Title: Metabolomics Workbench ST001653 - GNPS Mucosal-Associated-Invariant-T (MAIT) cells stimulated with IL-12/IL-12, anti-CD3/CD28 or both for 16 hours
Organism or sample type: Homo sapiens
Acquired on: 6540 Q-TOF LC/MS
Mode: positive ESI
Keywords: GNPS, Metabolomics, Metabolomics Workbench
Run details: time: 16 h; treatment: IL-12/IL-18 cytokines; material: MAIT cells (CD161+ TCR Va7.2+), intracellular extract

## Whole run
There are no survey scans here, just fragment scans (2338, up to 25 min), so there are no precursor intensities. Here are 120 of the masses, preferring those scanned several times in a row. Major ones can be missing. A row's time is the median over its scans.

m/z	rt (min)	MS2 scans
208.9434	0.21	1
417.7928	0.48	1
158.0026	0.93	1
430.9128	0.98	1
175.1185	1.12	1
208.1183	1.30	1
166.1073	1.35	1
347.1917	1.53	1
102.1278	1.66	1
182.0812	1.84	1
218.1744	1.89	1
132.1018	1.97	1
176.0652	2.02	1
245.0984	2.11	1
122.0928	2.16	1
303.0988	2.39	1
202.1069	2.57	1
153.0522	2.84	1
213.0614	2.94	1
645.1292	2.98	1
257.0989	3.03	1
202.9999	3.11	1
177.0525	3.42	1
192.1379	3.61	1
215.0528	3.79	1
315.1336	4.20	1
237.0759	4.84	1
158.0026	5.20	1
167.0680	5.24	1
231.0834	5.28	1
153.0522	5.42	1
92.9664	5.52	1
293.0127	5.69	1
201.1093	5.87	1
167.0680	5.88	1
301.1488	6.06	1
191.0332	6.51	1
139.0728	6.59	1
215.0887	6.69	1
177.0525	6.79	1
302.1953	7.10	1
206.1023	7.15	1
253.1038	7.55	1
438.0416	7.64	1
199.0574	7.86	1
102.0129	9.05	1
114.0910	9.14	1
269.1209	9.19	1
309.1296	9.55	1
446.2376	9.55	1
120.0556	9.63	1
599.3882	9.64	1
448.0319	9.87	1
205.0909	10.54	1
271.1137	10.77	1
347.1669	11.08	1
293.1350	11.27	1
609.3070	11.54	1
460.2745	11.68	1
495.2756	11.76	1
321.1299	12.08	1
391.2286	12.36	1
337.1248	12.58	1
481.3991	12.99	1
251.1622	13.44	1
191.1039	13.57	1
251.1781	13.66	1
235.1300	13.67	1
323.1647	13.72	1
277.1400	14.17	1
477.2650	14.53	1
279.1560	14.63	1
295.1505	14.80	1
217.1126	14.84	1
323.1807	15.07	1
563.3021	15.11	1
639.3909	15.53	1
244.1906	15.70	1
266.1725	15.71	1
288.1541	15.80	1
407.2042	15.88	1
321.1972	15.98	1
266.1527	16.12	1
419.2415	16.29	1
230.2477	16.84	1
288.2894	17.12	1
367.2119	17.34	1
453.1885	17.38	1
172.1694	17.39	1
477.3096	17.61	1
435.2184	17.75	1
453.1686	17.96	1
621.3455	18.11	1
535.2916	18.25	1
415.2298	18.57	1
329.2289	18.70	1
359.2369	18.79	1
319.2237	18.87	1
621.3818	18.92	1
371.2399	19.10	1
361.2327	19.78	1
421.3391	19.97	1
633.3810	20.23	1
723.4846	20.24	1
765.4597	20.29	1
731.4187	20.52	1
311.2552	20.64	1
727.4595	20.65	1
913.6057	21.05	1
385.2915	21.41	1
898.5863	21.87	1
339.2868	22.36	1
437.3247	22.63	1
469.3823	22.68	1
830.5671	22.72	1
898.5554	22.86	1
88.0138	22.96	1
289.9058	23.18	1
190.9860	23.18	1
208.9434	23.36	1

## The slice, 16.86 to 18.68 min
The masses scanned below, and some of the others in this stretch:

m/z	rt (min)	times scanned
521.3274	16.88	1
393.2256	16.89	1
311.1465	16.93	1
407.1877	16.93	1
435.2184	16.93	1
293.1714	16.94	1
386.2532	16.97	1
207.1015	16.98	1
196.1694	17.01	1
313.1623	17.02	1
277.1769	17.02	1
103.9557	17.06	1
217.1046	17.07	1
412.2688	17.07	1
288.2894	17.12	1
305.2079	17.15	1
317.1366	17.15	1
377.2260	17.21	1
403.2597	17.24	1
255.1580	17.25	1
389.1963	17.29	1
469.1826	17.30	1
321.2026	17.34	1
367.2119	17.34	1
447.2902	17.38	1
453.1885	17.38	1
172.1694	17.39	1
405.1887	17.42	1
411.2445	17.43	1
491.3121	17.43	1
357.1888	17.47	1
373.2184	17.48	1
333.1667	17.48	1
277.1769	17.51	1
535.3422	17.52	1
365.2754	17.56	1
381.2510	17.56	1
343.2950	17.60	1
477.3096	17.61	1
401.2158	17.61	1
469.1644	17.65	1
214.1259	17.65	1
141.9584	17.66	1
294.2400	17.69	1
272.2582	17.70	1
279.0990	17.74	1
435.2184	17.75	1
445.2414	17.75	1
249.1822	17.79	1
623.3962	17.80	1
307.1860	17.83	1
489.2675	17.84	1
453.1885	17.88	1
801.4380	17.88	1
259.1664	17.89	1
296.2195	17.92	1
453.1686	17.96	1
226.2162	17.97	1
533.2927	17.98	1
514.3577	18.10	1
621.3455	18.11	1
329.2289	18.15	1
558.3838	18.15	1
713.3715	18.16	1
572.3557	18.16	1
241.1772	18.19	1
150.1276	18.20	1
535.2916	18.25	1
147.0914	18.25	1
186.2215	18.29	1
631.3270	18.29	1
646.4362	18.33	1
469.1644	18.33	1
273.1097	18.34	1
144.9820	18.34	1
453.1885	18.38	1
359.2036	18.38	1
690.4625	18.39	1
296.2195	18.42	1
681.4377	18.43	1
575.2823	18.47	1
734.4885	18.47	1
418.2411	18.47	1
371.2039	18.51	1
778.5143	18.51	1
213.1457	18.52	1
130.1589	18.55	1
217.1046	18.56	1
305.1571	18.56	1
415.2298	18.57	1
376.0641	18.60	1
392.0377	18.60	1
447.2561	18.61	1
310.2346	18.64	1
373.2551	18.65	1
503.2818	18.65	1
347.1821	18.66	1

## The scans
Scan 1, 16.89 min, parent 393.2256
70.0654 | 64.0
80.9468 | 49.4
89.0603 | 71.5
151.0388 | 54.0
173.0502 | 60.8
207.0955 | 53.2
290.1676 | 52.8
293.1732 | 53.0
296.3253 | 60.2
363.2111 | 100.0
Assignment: No annotation.

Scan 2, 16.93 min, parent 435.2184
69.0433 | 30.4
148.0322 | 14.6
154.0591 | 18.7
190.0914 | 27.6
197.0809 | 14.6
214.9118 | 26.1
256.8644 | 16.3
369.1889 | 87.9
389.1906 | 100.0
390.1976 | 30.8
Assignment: Neutral losses: CH3NO to 390.1976.

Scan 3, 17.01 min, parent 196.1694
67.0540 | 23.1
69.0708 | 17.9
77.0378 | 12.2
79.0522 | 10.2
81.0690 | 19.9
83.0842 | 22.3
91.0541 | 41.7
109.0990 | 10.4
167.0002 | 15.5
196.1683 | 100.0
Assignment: Ion formula C12H22NO+; adduct and structure open. (p = 0.99).
Peaks: 67.0540 C5H7+; 77.0378 C6H5+; 81.0690 C6H9+; 91.0541 C7H7+; 196.1683 C12H22NO+ (precursor)
Chance of each structure for C12H21NO [M+H]+: Cornifronin A, CCCCC(C)C=C(C)C=CC(N)=O (18%); CC12CCC(CC1=CC(N)O)C2(C)C (13%); other (69%)

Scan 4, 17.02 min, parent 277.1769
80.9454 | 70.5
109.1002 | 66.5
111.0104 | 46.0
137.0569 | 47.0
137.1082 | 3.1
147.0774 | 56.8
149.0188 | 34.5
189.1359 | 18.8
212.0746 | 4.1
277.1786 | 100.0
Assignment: Ion formula probably C15H26NaO3+. (p = 0.63).
Peaks: 109.1002 C8H13+; 137.0569 C6H10NaO2+; 147.0774 C8H12NaO+; 277.1786 C15H26NaO3+ (precursor)
Chance of each structure for C15H26O3 [M+Na]+: [2-oxo-2-(1,2,2,3-tetramethylcyclopentyl)ethyl] butanoate, CCCC(=O)OCC(=O)C1(C)CCC(C)C1(C)C (12%); other (88%)

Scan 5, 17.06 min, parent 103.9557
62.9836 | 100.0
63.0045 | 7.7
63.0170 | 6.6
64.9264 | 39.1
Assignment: Reads as inorganic or metal-containing ion. (p = 0.65)

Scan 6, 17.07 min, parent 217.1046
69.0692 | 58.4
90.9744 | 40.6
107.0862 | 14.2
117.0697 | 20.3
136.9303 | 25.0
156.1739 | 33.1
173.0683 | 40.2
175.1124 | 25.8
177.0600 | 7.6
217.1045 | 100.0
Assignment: Unassigned.

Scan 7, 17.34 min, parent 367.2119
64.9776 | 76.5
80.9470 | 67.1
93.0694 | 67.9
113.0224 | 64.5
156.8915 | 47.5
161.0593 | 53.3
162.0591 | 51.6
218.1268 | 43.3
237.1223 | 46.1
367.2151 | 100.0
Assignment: No annotation.

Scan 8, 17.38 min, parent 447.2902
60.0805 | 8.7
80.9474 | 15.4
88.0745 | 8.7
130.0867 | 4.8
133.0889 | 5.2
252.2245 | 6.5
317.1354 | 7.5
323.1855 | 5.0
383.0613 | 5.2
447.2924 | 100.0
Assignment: No confident match or formula.

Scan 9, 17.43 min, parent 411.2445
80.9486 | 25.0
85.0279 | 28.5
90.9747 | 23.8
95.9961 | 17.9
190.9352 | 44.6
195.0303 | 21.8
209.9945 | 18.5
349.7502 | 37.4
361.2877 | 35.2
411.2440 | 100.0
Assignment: No annotation.

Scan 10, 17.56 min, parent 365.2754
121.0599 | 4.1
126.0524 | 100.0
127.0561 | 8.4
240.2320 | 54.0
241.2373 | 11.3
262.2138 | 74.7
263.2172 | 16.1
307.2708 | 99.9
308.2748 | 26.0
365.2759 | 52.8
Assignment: [M+Na]+ of C19H38N2O3: Lauramidopropyl betaine, CCCCCCCCCCCC(=O)NCCC[N+](C)(C)CC(=O)[O-], or an isomer much like it. (p = 0.91). Class: Carboxylic acids and derivatives.
Peaks: 121.0599 C3H9N2O3+; 126.0524 C4H9NNaO2+; 240.2320 C15H30NO+; 262.2138 C15H29NNaO+; 307.2708 C17H36N2NaO+ (C2H2O2 lost); 365.2759 C19H38N2NaO3+ (precursor)

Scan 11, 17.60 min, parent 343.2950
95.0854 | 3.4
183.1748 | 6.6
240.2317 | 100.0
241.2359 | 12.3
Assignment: Ion formula C19H39N2O3+; adduct and structure open. (p = 1.00). Class: Carboxylic acids and derivatives.
Peaks: 183.1748 C12H23O+; 240.2317 C15H30NO+

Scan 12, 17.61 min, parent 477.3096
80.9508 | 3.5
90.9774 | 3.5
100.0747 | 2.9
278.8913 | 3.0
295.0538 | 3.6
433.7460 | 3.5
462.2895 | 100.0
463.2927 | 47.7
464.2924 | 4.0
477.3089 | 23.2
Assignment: Formula candidates: C30H41N2O3+ 0.11.

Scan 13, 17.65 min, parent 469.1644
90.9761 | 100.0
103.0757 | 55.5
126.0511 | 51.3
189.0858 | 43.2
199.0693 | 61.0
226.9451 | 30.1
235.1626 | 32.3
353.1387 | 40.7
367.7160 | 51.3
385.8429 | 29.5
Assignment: Not annotated.

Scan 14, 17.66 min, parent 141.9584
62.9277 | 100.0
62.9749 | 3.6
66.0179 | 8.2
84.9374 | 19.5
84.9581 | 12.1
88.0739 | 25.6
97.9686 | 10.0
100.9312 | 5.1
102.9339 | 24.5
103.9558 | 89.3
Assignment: Reads as inorganic or metal-containing ion. (p = 0.80)

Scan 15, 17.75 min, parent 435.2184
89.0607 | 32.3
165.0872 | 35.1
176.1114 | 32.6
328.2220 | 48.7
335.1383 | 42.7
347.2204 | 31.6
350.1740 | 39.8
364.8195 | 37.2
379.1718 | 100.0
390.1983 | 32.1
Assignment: Neutral losses: CH3NO to 390.1983.

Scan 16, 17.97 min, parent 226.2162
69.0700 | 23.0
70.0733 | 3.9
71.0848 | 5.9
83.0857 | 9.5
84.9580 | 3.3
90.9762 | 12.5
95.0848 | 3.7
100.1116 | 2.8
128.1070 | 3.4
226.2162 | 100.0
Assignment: Ion formula C14H28NO+; adduct and structure open. (p = 0.98).
Peaks: 69.0700 C5H9+; 71.0848 C5H11+; 83.0857 C6H11+; 95.0848 C7H11+; 100.1116 C6H14N+; 128.1070 C7H14NO+ (C7H14 lost); 226.2162 C14H28NO+ (precursor)

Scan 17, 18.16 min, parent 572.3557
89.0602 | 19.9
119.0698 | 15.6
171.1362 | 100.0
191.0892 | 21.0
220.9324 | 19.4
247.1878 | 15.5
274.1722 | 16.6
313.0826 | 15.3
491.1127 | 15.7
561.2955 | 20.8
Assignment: Formula candidates: C28H50N3O9+ 0.08.

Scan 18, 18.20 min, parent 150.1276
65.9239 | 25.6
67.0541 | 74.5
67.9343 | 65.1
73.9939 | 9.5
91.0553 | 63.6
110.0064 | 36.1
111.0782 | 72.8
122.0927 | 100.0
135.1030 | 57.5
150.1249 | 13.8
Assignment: Ion formula C10H16N+; adduct and structure open. Much of the strong signal is not assigned to this ion.

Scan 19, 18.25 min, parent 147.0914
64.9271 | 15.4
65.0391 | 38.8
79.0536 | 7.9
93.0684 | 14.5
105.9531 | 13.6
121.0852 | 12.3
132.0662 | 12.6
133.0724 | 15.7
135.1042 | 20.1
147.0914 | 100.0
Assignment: Ion C9H11N2+, likely [M+H]+ of C9H10N2; structure open.

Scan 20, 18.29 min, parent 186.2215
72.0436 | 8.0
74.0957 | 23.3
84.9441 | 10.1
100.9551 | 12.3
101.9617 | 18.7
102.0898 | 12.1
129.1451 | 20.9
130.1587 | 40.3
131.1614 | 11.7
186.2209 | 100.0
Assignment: Ion formula C12H28N+; adduct and structure open. This scan alone may not settle the call.

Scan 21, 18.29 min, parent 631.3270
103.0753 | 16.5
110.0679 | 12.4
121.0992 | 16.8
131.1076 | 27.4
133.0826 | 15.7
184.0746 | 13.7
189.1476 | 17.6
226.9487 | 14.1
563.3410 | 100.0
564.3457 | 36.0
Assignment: Not annotated.

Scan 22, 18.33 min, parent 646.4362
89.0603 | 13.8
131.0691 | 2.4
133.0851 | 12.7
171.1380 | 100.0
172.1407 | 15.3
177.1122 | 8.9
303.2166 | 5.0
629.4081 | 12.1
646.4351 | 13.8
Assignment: Likely CCCCCCCC(=O)OCCOCCOCCOCCOCCOCCOCCOCCOCCOCCOCCO (C30H60O13, [M+NH4]+). (p = 0.72). Class: Fatty Acyls.
Peaks: 89.0603 C4H9O2+ (piece *CCOCCO); 133.0851 C6H13O3+ (piece *CCOCCOCCO); 171.1380 C10H19O2+ (piece *CCOC(=O)CCCCCCC); 177.1122 C8H17O4+ (piece *CCOCCOCCOCCO); 303.2166 C16H31O5+ (piece *CCOCCOCCOCCOC(=O)CCCCCCC); 629.4081 C30H61O13+ (NH3 lost); 646.4351 C30H64NO13+ (precursor)
Chance of each structure for C30H60O13 [M+NH4]+: CCCCCCCC(=O)OCCOCCOCCOCCOCCOCCOCCOCCOCCOCCOCCO (72%); CCCCC(CC)C(=O)OCCOCCOCCOCCOCCOCCOCCOCCOCCOCCOCCO (7%); other (21%)

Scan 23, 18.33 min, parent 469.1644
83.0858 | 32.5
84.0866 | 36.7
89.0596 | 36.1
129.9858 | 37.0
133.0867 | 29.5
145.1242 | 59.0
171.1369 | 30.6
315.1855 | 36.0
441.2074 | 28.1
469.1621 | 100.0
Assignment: No confident match or formula.

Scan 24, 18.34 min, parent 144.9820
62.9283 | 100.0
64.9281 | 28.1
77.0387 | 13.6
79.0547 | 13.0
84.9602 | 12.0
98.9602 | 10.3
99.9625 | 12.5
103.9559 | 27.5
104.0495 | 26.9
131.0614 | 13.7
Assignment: Reads as inorganic or metal-containing ion. (p = 0.80)

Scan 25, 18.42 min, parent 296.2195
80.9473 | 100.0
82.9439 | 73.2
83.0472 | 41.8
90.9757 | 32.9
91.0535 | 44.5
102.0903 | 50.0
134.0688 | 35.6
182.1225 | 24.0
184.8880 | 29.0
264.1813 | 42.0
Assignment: Not annotated.

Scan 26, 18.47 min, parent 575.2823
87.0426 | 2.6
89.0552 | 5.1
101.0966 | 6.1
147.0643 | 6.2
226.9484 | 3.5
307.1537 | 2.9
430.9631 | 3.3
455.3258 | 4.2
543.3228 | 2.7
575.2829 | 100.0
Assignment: No confident match or formula.

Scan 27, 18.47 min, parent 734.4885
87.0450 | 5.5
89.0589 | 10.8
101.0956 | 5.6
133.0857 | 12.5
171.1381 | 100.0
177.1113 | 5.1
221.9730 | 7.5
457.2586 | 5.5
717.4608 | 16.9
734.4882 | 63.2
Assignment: Likely CCCCCCCC(=O)OCCOCCOCCOCCOCCOCCOCCOCCOCCOCCOCCOCCOCCO (C34H68O15, [M+NH4]+). (p = 0.70). Class: Fatty Acyls.
Peaks: 89.0589 C4H9O2+ (piece *CCOCCO); 101.0956 C6H13O+; 133.0857 C6H13O3+ (piece *CCOCCOCCO); 171.1381 C10H19O2+ (piece *CCOC(=O)CCCCCCC); 177.1113 C8H17O4+ (piece *CCOCCOCCOCCO); 717.4608 C34H69O15+ (NH3 lost); 734.4882 C34H72NO15+ (precursor)
Chance of each structure for C34H68O15 [M+NH4]+: CCCCCCCC(=O)OCCOCCOCCOCCOCCOCCOCCOCCOCCOCCOCCOCCOCCO (70%); CCCCC(CC)C(=O)OCCOCCOCCOCCOCCOCCOCCOCCOCCOCCOCCOCCOCCO (4%); other (26%)

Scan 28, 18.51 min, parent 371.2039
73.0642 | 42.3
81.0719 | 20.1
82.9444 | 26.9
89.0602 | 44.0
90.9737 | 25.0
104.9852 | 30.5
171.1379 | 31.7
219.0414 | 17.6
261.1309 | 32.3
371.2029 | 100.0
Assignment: No confident match or formula.

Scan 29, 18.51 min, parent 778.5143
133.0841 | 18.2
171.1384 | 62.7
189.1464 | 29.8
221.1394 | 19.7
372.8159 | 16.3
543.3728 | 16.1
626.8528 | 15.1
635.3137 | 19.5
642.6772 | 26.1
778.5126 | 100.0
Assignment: Unknown.

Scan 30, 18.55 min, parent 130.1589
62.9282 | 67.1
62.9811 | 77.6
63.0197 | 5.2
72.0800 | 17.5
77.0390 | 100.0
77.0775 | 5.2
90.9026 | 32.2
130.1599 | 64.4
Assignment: Ion formula probably C8H20N+. Much of the strong signal is not assigned to this ion.

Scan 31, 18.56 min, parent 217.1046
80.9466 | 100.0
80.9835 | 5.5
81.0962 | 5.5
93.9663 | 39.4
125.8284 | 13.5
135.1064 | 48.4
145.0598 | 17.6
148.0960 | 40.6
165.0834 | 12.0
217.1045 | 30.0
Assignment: Unknown.

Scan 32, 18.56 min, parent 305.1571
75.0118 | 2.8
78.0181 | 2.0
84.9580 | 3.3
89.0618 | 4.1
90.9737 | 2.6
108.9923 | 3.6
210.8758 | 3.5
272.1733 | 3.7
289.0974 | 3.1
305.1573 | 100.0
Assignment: Ion formula probably C12H26NaO7+.

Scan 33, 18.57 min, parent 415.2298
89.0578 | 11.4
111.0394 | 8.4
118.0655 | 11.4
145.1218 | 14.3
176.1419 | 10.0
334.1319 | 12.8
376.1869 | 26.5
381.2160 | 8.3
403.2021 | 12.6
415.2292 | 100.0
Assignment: Unassigned.

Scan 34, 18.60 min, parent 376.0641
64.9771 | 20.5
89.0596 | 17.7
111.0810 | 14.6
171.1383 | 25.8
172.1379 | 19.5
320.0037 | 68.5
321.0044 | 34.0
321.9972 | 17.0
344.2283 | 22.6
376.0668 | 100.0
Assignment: Unassigned.

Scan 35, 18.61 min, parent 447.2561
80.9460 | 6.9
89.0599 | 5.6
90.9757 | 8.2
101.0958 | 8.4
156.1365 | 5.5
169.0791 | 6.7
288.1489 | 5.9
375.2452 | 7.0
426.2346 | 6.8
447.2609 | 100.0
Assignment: Unassigned.

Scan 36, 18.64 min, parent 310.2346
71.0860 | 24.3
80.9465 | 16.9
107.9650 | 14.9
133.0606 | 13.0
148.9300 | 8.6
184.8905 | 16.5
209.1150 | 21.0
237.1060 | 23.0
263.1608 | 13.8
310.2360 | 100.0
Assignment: Ion formula C16H33NNaO3+; adduct and structure open. This ion alone may not settle the call.

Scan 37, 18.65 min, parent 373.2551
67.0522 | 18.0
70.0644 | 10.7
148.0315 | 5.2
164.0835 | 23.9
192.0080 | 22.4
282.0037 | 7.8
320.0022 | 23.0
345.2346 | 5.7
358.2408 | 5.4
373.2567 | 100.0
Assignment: Unknown.

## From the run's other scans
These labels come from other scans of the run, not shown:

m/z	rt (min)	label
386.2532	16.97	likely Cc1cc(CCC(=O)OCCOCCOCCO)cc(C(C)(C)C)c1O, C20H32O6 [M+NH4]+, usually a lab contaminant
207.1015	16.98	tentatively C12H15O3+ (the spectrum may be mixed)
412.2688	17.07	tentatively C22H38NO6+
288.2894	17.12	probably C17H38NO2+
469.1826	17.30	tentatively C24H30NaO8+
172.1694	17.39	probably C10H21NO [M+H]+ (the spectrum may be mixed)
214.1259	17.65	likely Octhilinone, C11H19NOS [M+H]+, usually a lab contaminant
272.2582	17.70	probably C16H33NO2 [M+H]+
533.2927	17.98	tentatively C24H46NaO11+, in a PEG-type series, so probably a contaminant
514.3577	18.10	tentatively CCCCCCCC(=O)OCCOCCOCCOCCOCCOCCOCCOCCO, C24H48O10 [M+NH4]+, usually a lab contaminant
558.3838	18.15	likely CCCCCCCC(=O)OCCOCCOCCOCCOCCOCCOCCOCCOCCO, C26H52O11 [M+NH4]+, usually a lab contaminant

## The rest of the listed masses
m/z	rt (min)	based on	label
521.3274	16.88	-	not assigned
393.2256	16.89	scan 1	not assigned
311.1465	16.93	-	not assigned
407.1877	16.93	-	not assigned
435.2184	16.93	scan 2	not assigned
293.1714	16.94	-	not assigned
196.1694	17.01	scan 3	C12H22NO+
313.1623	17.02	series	likely a PEG-type polymer or detergent, one of a series 44.026 Da apart in neutral mass
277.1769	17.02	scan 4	tentatively C15H26NaO3+
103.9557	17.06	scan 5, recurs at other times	probably an inorganic or metal-containing ion (perhaps background, or a peak's tail)
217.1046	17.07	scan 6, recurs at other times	not assigned (perhaps background, or a peak's tail)
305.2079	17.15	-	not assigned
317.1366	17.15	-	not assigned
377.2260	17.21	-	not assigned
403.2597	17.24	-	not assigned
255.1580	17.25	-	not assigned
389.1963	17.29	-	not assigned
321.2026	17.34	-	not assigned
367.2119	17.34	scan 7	not assigned
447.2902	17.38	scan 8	not assigned
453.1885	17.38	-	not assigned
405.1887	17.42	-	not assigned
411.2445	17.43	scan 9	not assigned
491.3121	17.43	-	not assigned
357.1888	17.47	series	likely a PEG-type polymer or detergent, one of a series 44.026 Da apart in neutral mass
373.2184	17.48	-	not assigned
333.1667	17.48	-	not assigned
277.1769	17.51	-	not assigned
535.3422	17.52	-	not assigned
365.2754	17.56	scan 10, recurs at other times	Lauramidopropyl betaine or an isomer, C19H38N2O3 [M+Na]+, usually a lab contaminant (perhaps background, or a peak's tail)
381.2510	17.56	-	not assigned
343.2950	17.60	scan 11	C19H39N2O3+
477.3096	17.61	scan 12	not assigned
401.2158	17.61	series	likely a PEG-type polymer or detergent, one of a series 44.026 Da apart in neutral mass
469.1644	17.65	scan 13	not assigned
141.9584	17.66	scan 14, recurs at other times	probably an inorganic or metal-containing ion (perhaps background, or a peak's tail)
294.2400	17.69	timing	probably [M+Na]+ of the molecule that gives 272.2582 (C16H33NO2)
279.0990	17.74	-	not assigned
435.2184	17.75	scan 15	not assigned
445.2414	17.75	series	likely a PEG-type polymer or detergent, one of a series 44.026 Da apart in neutral mass
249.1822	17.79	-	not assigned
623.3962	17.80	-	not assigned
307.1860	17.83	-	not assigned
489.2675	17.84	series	likely a PEG-type polymer or detergent, one of a series 44.026 Da apart in neutral mass
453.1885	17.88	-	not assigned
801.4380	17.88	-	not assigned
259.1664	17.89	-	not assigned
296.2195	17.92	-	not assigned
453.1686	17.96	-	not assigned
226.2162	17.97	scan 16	C14H28NO+
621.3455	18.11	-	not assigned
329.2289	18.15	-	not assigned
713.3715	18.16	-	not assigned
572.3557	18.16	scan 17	not assigned
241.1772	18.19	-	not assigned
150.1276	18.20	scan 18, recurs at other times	probably C10H16N+ (the spectrum may be mixed) (perhaps background, or a peak's tail)
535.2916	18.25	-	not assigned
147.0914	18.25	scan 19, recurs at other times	probably C9H10N2 [M+H]+ (perhaps background, or a peak's tail)
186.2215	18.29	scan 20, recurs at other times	probably C12H28N+ (perhaps background, or a peak's tail)
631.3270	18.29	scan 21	not assigned
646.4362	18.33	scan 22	likely CCCCCCCC(=O)OCCOCCOCCOCCOCCOCCOCCOCCOCCOCCOCCO, C30H60O13 [M+NH4]+, usually a lab contaminant
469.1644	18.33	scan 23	not assigned
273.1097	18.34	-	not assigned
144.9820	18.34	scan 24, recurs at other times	probably an inorganic or metal-containing ion (perhaps background, or a peak's tail)
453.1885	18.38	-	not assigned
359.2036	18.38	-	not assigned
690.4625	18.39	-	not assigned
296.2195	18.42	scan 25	not assigned
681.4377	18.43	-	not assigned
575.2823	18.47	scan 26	not assigned
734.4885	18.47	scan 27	likely CCCCCCCC(=O)OCCOCCOCCOCCOCCOCCOCCOCCOCCOCCOCCOCCOCCO, C34H68O15 [M+NH4]+, usually a lab contaminant
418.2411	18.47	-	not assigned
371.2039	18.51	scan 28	not assigned
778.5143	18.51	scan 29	not assigned
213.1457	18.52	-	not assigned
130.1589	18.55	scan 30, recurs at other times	tentatively C8H20N+ (the spectrum may be mixed) (perhaps background, or a peak's tail)
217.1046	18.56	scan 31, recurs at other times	not assigned (perhaps background, or a peak's tail)
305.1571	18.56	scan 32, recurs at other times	tentatively C12H26NaO7+ (perhaps background, or a peak's tail)
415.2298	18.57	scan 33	not assigned
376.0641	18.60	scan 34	not assigned
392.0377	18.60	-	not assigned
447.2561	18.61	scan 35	not assigned
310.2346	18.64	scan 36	probably C16H33NNaO3+
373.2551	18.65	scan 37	not assigned
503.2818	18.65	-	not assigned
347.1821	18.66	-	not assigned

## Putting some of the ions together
- At 17.70 min, 2 masses probably come from one molecule, C16H33NO2: 272.2582 [M+H]+ and 294.2400 [M+Na]+.